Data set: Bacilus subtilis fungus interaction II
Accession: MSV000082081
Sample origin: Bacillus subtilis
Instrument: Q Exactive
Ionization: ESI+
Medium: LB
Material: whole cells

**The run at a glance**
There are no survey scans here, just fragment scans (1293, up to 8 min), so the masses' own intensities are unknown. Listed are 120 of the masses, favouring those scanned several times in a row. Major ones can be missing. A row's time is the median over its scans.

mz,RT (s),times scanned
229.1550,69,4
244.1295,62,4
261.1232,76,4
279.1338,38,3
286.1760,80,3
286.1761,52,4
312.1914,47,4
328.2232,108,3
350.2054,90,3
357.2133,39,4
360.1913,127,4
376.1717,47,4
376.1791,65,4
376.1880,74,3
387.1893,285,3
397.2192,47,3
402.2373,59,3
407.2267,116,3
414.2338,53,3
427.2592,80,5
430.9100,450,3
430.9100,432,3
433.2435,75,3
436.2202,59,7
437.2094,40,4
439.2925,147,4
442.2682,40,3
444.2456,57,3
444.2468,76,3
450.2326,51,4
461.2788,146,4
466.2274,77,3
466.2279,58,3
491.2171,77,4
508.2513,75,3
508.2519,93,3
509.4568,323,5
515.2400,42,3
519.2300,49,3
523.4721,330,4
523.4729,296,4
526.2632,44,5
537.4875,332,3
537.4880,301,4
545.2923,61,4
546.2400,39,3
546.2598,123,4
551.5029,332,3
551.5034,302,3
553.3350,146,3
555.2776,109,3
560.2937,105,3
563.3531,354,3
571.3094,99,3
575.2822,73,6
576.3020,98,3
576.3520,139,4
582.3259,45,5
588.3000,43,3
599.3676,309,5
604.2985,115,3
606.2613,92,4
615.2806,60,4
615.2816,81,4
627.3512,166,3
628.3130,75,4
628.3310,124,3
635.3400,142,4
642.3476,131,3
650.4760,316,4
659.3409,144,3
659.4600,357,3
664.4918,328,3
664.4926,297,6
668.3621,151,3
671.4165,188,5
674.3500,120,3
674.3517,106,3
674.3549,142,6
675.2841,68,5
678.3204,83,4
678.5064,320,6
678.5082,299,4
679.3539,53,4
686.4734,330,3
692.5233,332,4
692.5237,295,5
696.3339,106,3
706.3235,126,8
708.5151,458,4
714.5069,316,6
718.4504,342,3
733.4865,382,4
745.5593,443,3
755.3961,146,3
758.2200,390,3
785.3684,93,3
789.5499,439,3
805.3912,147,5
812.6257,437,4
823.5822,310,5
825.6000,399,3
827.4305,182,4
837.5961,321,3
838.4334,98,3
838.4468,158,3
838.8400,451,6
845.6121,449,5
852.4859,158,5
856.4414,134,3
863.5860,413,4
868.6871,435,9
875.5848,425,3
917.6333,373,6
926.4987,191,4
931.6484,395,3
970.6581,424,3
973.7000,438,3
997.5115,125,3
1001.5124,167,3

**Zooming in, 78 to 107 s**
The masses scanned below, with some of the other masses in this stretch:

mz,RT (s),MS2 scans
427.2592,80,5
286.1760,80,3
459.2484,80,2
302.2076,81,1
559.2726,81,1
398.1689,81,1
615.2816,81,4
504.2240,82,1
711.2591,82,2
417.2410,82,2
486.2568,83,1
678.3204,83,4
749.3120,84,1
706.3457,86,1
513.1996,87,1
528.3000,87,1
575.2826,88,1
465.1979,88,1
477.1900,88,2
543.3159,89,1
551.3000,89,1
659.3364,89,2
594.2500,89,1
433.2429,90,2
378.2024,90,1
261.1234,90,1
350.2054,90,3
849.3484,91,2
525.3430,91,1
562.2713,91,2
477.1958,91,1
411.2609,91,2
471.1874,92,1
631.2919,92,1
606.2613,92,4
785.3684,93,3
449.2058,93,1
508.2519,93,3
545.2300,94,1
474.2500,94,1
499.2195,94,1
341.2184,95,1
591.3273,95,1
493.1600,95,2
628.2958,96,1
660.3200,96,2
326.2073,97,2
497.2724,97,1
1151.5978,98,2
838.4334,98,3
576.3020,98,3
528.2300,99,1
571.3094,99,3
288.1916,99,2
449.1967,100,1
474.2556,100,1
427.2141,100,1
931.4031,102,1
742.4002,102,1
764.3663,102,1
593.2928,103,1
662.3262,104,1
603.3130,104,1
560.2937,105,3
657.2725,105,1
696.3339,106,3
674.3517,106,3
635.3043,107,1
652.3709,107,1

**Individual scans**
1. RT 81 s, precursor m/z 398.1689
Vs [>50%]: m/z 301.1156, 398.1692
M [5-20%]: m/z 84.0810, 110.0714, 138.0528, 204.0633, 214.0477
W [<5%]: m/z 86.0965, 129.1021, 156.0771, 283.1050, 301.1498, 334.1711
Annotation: [M+Na]+ of C19H25N3O5; a weak lead is Pro-Tyr-Pro, O=C(NC(Cc1ccc(O)cc1)C(=O)N1CCCC1C(=O)O)C1CCCN1 or something close to it. (p = 0.66)

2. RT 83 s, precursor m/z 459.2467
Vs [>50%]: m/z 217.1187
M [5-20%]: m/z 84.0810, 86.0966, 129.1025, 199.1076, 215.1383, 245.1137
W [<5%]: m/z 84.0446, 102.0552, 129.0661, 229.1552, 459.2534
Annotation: Small ions: 86.0966 C5H12N+, 84.0810 C5H10N+. Formula: undetermined. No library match.

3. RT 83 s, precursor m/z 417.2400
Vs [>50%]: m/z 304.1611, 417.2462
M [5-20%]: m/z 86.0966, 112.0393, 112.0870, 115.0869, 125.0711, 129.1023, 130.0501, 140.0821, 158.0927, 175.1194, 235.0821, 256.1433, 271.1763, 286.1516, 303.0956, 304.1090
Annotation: Small ions: 130.0501 C5H8NO3+, 115.0869 C5H11N2O+, 112.0393 C5H6NO2+, 86.0966 C5H12N+. Possible markers: 86.0966 (leucine or isoleucine immonium). Formula: undetermined. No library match.

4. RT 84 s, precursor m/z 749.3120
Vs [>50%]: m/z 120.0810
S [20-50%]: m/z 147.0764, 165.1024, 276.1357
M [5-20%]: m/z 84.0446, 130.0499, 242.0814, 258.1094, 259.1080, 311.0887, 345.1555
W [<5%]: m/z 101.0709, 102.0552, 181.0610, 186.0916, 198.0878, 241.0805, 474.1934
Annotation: Ion formula probably C32H45N8O13+. (p = 0.89)

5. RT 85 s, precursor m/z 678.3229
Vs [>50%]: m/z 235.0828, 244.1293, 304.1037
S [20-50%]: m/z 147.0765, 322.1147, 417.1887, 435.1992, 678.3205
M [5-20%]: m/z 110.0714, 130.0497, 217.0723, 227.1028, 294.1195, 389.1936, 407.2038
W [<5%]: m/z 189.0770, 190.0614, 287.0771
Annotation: Ion formula probably C29H44N9O10+. (p = 0.85)

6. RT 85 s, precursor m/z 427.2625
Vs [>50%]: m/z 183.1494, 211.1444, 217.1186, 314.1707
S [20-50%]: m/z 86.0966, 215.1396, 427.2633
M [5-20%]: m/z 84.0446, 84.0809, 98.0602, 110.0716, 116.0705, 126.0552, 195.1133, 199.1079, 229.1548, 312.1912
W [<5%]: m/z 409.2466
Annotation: Small ions: 116.0705 C5H10NO2+, 86.0966 C5H12N+, 84.0809 C5H10N+, 84.0446 C4H6NO+. Possible markers: 86.0966 (leucine or isoleucine immonium). Candidate ion formulas, none certain: C22H39N2O4S+ 0.16. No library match.

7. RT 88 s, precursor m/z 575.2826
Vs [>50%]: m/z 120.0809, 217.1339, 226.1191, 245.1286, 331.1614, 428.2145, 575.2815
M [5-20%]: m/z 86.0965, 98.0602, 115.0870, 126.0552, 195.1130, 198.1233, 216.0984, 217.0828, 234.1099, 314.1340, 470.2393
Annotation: Likely NC(=O)CCC(NC(=O)C1CCCN1C(=O)C1CCCN1C(=O)C(N)Cc1ccccc1)C(=O)NC(CO)C(=O)O or a close isomer (C27H38N6O8, [M+H]+). (p = 0.78)

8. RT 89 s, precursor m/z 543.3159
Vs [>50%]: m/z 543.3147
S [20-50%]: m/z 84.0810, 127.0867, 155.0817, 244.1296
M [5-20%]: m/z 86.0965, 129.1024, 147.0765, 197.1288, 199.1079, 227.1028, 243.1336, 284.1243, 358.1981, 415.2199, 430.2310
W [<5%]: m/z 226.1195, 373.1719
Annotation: Small ions: 147.0765 C5H11N2O3+, 86.0965 C5H12N+, 84.0810 C5H10N+. Possible markers: 86.0965 (leucine or isoleucine immonium), 84.0810 (lysine or pipecolate immonium). Candidate ion formulas, none certain: C24H43N6O8+ 0.20. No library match.

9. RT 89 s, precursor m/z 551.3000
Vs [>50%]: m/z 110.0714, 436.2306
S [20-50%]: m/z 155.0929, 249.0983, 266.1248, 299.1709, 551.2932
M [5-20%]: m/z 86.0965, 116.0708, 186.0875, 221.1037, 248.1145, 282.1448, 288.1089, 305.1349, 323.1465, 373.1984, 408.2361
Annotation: Small ions: 116.0708 C5H10NO2+, 86.0965 C5H12N+. Formula: undetermined. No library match.

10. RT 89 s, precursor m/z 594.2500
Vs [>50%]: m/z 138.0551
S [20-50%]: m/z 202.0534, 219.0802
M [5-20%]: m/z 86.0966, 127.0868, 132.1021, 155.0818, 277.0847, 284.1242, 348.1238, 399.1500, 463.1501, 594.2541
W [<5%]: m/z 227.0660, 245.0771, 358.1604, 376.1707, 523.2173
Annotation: Small ions: 86.0966 C5H12N+. Candidate ion formulas, none certain: C24H40N3O14+ 0.10. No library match.

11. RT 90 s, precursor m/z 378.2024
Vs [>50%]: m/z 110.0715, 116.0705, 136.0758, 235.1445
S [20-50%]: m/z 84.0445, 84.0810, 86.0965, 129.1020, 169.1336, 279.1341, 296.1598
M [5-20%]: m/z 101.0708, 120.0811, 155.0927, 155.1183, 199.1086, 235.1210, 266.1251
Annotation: [M+H]+ of C19H27N3O5; a weak lead is Tyr-Val-Pro, CC(C)C(NC(=O)C(N)Cc1ccc(O)cc1)C(=O)N1CCCC1C(=O)O or something close to it. (p = 0.51).
Candidates for C19H27N3O5 [M+H]+, with the chance of each:
- Tyr-Val-Pro, CC(C)C(NC(=O)C(N)Cc1ccc(O)cc1)C(=O)N1CCCC1C(=O)O, p=0.10
- Val-Tyr-Pro, CC(C)C(N)C(=O)NC(Cc1ccc(O)cc1)C(=O)N1CCCC1C(=O)O, p=0.09
- not listed, p=0.81

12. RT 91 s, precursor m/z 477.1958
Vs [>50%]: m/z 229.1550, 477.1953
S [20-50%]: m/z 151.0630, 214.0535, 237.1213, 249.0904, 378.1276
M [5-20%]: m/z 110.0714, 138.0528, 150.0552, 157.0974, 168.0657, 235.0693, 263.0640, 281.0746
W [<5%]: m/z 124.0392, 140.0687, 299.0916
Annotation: Likely formula C20H30N4O8 ([M+Na]+, ion C20H30N4NaO8+). A better scan would help confirm this. (p = 0.87).
Candidates for C20H30N4O8 [M+Na]+, with the chance of each:
- CC(C)C(NC(=O)C1CCCN1C(=O)C(CCC(=O)O)NC(=O)C1CCC(=O)N1)C(=O)O (in silico), p=0.17
- not listed, p=0.83

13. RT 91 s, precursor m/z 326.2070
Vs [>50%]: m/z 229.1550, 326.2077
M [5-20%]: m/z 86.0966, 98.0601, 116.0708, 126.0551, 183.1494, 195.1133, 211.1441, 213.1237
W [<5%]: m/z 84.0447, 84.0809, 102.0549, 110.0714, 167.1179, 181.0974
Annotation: Likely formula C16H27N3O4 ([M+H]+, ion C16H28N3O4+). (p = 0.96).
Candidates for C16H27N3O4 [M+H]+, with the chance of each:
- Pro-Ile-Pro, CCC(C)C(NC(=O)C1CCCN1)C(=O)N1CCCC1C(=O)O, p=0.20
- Pro-Pro-Ile, CCC(C)C(NC(=O)C1CCCN1C(=O)C1CCCN1)C(=O)O, p=0.11
- Pro-Leu-Pro, CC(C)CC(NC(=O)C1CCCN1)C(=O)N1CCCC1C(=O)O, p=0.08
- Pro-Pro-Leu, CC(C)CC(NC(=O)C1CCCN1C(=O)C1CCCN1)C(=O)O, p=0.05
- not listed, p=0.56

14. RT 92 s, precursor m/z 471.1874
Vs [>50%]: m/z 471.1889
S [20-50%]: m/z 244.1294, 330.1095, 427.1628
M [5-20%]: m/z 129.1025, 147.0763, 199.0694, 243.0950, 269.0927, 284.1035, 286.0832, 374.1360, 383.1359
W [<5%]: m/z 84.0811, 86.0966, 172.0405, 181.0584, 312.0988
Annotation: Likely CSCCC(NC(=O)C(NC(=O)C(N)C(C)O)C(C)O)C(=O)N1CCCC1C(=O)O or a close isomer (C18H32N4O7S, [M+Na]+). (p = 0.73)

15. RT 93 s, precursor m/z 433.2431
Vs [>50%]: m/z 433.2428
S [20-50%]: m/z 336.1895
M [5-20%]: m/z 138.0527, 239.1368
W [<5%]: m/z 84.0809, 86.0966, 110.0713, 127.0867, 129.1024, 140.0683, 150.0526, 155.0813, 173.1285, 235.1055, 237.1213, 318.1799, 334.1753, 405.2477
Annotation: [M+Na]+ of C20H34N4O5; a weak lead is CC(C)C(N)C(=O)NC(C(=O)N1CCCC1C(=O)N1CCCC1C(=O)O)C(C)C or something close to it. (p = 0.67)

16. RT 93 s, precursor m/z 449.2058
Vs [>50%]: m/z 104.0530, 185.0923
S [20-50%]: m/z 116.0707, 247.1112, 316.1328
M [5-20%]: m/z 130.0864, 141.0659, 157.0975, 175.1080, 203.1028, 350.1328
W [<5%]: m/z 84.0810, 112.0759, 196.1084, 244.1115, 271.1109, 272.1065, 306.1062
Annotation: Elutes with scan 14, and together they fit one molecule, C18H32N4O7S, as [M+Na]+ there and [M+H]+ here. [M+H]+ of C18H32N4O7S; a weak lead is CSCCC(NC(=O)C(NC(=O)C(N)C(C)O)C(C)O)C(=O)N1CCCC1C(=O)O or something close to it. (p = 0.54)

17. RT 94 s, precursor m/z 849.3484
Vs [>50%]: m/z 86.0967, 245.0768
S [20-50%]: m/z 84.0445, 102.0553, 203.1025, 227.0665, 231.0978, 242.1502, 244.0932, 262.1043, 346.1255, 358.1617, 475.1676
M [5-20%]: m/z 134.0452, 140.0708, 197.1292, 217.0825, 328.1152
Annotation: Likely formula C33H52N8O18 ([M+H]+, ion C33H53N8O18+). (p = 0.86)

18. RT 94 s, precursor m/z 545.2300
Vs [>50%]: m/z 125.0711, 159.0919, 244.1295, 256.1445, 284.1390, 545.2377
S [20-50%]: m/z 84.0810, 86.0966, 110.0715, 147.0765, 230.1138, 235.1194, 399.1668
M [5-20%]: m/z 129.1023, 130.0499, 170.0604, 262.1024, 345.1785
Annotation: Small ions: 159.0919 C10H11N2+, 147.0765 C5H11N2O3+, 130.0499 C5H8NO3+, 86.0966 C5H12N+, 84.0810 C5H10N+. Possible markers: 159.0919 (tryptophan immonium), 86.0966 (leucine or isoleucine immonium), 84.0810 (lysine or pipecolate immonium). Candidate ion formulas, none certain: C19H37N4O14+ 0.13. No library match.

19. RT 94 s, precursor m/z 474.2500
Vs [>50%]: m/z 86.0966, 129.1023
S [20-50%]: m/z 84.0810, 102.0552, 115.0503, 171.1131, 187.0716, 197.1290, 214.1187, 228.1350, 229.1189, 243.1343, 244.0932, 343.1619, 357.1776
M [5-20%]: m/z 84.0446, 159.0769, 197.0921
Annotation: Small ions: 115.0503 C4H7N2O2+, 102.0552 C4H8NO2+, 86.0966 C5H12N+, 84.0810 C5H10N+, 84.0446 C4H6NO+. Possible markers: 86.0966 (leucine or isoleucine immonium), 84.0810 (lysine or pipecolate immonium), 84.0446 (glutamate or glutamine fragment). Formula: undetermined. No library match.

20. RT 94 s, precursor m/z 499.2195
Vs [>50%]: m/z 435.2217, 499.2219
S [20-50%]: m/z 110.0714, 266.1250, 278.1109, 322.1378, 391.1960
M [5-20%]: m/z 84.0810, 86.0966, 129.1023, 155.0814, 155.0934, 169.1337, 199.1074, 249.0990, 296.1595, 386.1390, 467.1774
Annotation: Likely formula C20H36N4O7S ([M+Na]+, ion C20H36N4NaO7S+). (p = 0.88)

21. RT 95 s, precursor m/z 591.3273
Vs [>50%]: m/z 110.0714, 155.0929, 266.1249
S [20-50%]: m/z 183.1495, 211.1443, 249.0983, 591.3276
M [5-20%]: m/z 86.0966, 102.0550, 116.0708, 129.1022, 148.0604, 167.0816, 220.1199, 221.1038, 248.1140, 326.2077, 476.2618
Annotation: Small ions: 116.0708 C5H10NO2+, 102.0550 C4H8NO2+, 86.0966 C5H12N+. Formula: undetermined. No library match.

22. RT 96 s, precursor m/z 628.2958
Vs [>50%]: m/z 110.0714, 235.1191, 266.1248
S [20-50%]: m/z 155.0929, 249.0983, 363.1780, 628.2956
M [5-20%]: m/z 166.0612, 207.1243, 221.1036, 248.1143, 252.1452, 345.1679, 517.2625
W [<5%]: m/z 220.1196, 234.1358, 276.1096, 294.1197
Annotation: Likely formula C27H37N11O7 ([M+H]+, ion C27H38N11O7+). (p = 0.90).
Candidates for C27H37N11O7 [M+H]+, with the chance of each:
- NC(=O)CCC1NC(=O)C(Cc2cnc[nH]2)NC(=O)C2CCCN2C(=O)C(CCC(N)=O)NC(=O)C(Cc2cnc[nH]2)NC1=O (in silico), p=0.20
- not listed, p=0.80

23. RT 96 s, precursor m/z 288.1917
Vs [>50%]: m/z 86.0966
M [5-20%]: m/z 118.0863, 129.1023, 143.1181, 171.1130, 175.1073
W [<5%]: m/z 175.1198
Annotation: [M+H]+ of C13H25N3O4; a weak lead is Ile-Gly-Val, CCC(C)C(N)C(=O)NCC(=O)NC(C(=O)O)C(C)C or something close to it. (p = 0.57)

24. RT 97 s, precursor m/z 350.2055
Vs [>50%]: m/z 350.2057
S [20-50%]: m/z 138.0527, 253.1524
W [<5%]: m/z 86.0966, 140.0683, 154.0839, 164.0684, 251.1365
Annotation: Likely formula C16H29N3O4 ([M+Na]+, ion C16H29N3NaO4+). (p = 0.99).
Candidates for C16H29N3O4 [M+Na]+, with the chance of each:
- Val-Leu-Pro, CC(C)CC(NC(=O)C(N)C(C)C)C(=O)N1CCCC1C(=O)O, p=0.22
- Val-Ile-Pro, CCC(C)C(NC(=O)C(N)C(C)C)C(=O)N1CCCC1C(=O)O, p=0.14
- not listed, p=0.64

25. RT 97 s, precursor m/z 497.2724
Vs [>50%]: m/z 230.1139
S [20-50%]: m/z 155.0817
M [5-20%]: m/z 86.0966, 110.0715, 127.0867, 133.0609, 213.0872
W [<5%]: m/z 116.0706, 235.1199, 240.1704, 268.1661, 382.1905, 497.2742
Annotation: [M+H]+ of C22H36N6O7; a weak lead is CCC(C)C(NC(=O)C1CCCN1C(=O)CN)C(=O)N1CCCC1C(=O)NC(CC(N)=O)C(=O)O or something close to it. (p = 0.52) Class: Polypeptides.

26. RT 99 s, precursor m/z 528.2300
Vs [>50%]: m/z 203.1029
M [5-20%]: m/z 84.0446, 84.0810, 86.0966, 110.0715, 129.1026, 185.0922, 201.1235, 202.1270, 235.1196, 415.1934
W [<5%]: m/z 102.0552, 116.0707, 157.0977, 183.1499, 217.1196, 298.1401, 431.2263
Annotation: Small ions: 86.0966 C5H12N+, 84.0810 C5H10N+, 84.0446 C4H6NO+. Formula: undetermined. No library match.

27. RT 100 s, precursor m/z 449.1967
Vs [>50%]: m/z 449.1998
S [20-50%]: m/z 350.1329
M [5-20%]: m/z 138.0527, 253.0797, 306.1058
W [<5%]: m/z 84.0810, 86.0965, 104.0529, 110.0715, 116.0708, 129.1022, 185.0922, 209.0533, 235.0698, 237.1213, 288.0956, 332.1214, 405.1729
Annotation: Small ions: 116.0708 C5H10NO2+, 86.0965 C5H12N+, 84.0810 C5H10N+. Formula: undetermined. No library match.

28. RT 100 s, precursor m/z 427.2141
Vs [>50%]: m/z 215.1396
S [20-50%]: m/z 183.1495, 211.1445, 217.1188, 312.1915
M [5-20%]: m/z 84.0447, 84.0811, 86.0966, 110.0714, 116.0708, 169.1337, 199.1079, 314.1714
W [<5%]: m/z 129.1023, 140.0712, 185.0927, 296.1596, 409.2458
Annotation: Small ions: 116.0708 C5H10NO2+, 86.0966 C5H12N+, 84.0811 C5H10N+, 84.0447 C4H6NO+. Formula: undetermined. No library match.

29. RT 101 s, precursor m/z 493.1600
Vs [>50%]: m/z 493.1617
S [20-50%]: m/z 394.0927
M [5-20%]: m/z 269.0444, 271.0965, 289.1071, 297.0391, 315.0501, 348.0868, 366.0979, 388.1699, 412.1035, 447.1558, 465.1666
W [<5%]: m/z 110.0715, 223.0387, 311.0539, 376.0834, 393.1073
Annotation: Losses from the precursor: CO to 465.1666, CH2O2 to 447.1558. Candidate ion formulas, none certain: C26H25N2O8+ 0.42. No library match.

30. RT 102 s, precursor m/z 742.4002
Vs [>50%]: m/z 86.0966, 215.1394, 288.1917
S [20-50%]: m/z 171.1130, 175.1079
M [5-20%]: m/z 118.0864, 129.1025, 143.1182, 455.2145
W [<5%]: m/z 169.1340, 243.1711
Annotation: Small ions: 118.0864 C5H12NO2+, 86.0966 C5H12N+. Possible markers: 86.0966 (leucine or isoleucine immonium). Formula: undetermined. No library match.

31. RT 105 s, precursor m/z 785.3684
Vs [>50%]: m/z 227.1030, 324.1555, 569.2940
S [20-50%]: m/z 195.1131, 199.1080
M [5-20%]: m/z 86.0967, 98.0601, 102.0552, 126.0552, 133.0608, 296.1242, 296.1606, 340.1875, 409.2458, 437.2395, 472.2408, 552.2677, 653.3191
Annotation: Likely formula C33H52N8O14 ([M+H]+, ion C33H53N8O14+). (p = 0.81)

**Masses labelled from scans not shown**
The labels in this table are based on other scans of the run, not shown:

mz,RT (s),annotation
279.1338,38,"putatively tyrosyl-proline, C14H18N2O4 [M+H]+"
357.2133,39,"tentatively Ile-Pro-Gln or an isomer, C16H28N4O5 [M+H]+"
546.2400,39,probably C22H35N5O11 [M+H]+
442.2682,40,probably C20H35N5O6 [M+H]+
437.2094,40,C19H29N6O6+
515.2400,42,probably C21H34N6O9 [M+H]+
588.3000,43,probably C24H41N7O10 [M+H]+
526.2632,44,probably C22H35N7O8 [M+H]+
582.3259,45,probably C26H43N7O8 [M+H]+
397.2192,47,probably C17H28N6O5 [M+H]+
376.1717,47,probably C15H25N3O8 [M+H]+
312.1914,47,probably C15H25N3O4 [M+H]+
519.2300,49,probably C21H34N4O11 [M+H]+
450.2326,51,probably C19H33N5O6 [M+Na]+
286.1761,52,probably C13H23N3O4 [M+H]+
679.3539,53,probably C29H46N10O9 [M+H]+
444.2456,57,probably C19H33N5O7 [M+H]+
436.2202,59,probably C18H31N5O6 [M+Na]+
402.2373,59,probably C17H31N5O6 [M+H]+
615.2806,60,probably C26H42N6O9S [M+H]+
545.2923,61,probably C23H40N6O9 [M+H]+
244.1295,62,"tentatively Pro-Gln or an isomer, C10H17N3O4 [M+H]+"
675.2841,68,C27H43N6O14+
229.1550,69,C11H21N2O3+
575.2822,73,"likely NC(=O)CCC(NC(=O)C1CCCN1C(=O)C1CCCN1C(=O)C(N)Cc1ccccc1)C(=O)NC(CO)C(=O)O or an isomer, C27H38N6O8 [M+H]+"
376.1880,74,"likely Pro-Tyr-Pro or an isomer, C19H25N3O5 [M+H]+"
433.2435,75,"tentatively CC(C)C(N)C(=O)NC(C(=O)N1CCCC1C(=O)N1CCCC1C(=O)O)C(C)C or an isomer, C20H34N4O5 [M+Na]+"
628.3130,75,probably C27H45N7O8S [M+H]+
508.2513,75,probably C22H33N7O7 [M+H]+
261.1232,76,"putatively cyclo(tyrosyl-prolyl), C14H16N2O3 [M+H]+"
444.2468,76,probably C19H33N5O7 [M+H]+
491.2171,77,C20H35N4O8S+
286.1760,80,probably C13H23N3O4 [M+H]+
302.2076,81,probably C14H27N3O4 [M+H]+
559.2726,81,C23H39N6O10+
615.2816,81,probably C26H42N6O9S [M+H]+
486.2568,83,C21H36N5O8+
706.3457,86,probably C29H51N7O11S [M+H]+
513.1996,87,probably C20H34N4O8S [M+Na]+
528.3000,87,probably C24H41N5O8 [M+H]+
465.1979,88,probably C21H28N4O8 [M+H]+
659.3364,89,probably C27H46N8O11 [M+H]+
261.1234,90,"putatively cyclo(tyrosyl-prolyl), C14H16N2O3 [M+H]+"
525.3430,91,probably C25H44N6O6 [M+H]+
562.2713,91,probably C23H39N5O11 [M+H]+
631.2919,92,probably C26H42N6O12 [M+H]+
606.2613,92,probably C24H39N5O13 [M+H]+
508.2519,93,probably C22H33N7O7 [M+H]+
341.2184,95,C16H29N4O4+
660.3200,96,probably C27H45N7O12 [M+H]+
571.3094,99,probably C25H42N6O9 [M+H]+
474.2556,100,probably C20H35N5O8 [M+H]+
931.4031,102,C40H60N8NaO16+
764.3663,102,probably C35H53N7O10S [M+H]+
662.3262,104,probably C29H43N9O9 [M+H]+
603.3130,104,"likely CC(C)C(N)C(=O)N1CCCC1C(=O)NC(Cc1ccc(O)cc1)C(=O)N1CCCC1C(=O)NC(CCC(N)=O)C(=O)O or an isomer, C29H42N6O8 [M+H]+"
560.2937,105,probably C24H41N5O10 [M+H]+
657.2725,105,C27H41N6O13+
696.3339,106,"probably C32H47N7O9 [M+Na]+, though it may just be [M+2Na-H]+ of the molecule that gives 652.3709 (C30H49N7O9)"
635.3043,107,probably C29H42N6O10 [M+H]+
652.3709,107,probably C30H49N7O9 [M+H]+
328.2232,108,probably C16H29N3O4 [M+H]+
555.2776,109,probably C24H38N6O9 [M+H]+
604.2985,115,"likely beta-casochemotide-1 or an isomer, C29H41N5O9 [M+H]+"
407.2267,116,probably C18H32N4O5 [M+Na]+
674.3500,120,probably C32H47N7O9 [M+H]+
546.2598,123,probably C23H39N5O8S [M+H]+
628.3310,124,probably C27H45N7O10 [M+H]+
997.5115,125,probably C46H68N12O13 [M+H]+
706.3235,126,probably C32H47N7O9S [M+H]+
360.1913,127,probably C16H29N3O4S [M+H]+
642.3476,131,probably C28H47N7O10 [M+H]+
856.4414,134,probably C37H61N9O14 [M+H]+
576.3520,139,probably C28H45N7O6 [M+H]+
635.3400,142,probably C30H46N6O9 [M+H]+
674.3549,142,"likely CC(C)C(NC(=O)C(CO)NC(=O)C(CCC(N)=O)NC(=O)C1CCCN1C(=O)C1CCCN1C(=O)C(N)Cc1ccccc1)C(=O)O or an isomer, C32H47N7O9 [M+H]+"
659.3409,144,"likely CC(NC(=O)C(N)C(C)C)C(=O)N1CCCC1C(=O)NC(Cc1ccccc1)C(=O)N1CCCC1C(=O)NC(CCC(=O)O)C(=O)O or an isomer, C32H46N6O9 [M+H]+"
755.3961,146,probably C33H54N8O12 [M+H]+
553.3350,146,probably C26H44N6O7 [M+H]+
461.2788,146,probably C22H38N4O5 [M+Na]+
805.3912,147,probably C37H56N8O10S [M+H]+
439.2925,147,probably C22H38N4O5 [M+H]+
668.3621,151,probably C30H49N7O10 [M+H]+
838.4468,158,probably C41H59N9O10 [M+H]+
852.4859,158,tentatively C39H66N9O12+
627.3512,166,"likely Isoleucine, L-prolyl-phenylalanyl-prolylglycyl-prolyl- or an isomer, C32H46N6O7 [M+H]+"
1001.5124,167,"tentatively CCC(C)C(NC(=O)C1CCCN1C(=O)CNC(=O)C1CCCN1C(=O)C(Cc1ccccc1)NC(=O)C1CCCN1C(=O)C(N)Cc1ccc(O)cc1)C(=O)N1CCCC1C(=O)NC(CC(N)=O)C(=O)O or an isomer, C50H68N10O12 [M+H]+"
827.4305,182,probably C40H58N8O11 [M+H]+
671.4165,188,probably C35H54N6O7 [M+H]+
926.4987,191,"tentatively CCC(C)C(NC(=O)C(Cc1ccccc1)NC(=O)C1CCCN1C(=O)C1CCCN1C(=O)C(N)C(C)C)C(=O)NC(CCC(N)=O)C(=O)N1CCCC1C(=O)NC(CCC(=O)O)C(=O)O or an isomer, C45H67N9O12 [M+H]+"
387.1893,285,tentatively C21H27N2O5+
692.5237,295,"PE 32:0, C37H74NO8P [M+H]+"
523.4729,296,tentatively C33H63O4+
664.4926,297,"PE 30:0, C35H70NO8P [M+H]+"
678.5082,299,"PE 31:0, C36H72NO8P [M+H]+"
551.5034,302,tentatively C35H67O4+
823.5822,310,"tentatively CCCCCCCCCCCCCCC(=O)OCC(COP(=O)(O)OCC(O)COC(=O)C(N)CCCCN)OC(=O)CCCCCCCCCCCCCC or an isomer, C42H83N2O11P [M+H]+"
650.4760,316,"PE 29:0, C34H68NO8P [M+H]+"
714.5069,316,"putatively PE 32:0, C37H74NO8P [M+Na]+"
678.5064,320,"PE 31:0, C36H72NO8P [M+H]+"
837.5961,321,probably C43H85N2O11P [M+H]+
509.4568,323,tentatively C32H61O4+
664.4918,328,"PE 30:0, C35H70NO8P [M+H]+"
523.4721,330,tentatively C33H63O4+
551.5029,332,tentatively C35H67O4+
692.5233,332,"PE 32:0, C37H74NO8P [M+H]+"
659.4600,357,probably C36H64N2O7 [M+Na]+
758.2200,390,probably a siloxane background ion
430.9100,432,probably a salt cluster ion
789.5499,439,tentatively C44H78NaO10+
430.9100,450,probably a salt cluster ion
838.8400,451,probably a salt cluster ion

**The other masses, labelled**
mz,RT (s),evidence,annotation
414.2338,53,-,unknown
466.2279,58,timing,probably [M+Na]+ of the molecule that gives 444.2456 (C19H33N5O7)
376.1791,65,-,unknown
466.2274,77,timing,probably [M+Na]+ of the molecule that gives 444.2468 (C19H33N5O7)
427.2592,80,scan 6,unknown
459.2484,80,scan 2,unknown
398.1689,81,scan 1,"tentatively Pro-Tyr-Pro or an isomer, C19H25N3O5 [M+Na]+"
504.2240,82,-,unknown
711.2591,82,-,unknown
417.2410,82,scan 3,unknown
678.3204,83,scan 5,tentatively C29H44N9O10+
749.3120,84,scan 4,tentatively C32H45N8O13+
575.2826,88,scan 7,"likely NC(=O)CCC(NC(=O)C1CCCN1C(=O)C1CCCN1C(=O)C(N)Cc1ccccc1)C(=O)NC(CO)C(=O)O or an isomer, C27H38N6O8 [M+H]+"
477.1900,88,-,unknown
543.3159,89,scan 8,unknown
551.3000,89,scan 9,unknown
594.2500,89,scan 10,unknown
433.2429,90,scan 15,"tentatively CC(C)C(N)C(=O)NC(C(=O)N1CCCC1C(=O)N1CCCC1C(=O)O)C(C)C or an isomer, C20H34N4O5 [M+Na]+"
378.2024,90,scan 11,"tentatively Tyr-Val-Pro or an isomer, C19H27N3O5 [M+H]+"
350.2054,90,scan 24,probably C16H29N3O4 [M+Na]+
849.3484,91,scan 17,probably C33H52N8O18 [M+H]+
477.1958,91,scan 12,probably C20H30N4O8 [M+Na]+
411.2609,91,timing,probably [M+H]+ of the molecule that gives 433.2429 (C20H34N4O5)
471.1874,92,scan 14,"likely CSCCC(NC(=O)C(NC(=O)C(N)C(C)O)C(C)O)C(=O)N1CCCC1C(=O)O or an isomer, C18H32N4O7S [M+Na]+"
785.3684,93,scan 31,probably C33H52N8O14 [M+H]+
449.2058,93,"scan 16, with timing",probably [M+H]+ of the molecule that gives 471.1874 (C18H32N4O7S)
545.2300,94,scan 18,unknown
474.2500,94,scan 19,unknown
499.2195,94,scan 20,probably C20H36N4O7S [M+Na]+
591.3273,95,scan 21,unknown
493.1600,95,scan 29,unknown
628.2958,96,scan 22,probably C27H37N11O7 [M+H]+
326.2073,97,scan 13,probably C16H27N3O4 [M+H]+
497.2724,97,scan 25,"tentatively CCC(C)C(NC(=O)C1CCCN1C(=O)CN)C(=O)N1CCCC1C(=O)NC(CC(N)=O)C(=O)O or an isomer, C22H36N6O7 [M+H]+"
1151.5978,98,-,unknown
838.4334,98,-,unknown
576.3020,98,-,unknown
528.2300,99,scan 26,unknown
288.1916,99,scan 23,"tentatively Ile-Gly-Val or an isomer, C13H25N3O4 [M+H]+"
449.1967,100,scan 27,unknown
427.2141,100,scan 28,unknown
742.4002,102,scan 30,unknown
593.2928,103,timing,probably [M+Na]+ of the molecule that gives 571.3094 (C25H42N6O9)
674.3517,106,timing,probably [M+Na]+ of the molecule that gives 652.3709 (C30H49N7O9)
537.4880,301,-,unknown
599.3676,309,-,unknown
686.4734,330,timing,probably [M+Na]+ of the molecule that gives 664.4918 (PE 30:0)
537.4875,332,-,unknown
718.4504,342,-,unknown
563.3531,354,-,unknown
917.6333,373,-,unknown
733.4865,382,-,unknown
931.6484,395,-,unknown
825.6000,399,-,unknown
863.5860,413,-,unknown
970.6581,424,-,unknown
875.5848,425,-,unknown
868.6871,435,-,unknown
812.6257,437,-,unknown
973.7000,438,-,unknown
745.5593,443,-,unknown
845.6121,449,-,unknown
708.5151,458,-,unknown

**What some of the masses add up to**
- At 57 s, 2 masses probably come from one molecule, C19H33N5O7: 444.2456 [M+H]+ and 466.2279 [M+Na]+.
- At 76 s, 2 masses probably come from one molecule, C19H33N5O7: 444.2468 [M+H]+ and 466.2274 [M+Na]+.
- At 90 s, 2 masses probably come from one molecule, tentatively CC(C)C(N)C(=O)NC(C(=O)N1CCCC1C(=O)N1CCCC1C(=O)O)C(C)C or an isomer (C20H34N4O5): 433.2429 [M+Na]+ and 411.2609 [M+H]+.
- At 92 s, 2 masses probably come from one molecule, likely CSCCC(NC(=O)C(NC(=O)C(N)C(C)O)C(C)O)C(=O)N1CCCC1C(=O)O or an isomer (C18H32N4O7S): 471.1874 [M+Na]+ and 449.2058 [M+H]+.
- At 99 s, 2 masses probably come from one molecule, C25H42N6O9: 571.3094 [M+H]+ and 593.2928 [M+Na]+.
- At 107 s, 2 masses probably come from one molecule, C30H49N7O9: 652.3709 [M+H]+ and 674.3517 [M+Na]+.
- At 328 s, 2 masses probably come from one molecule, PE 30:0 (C35H70NO8P): 664.4918 [M+H]+ and 686.4734 [M+Na]+.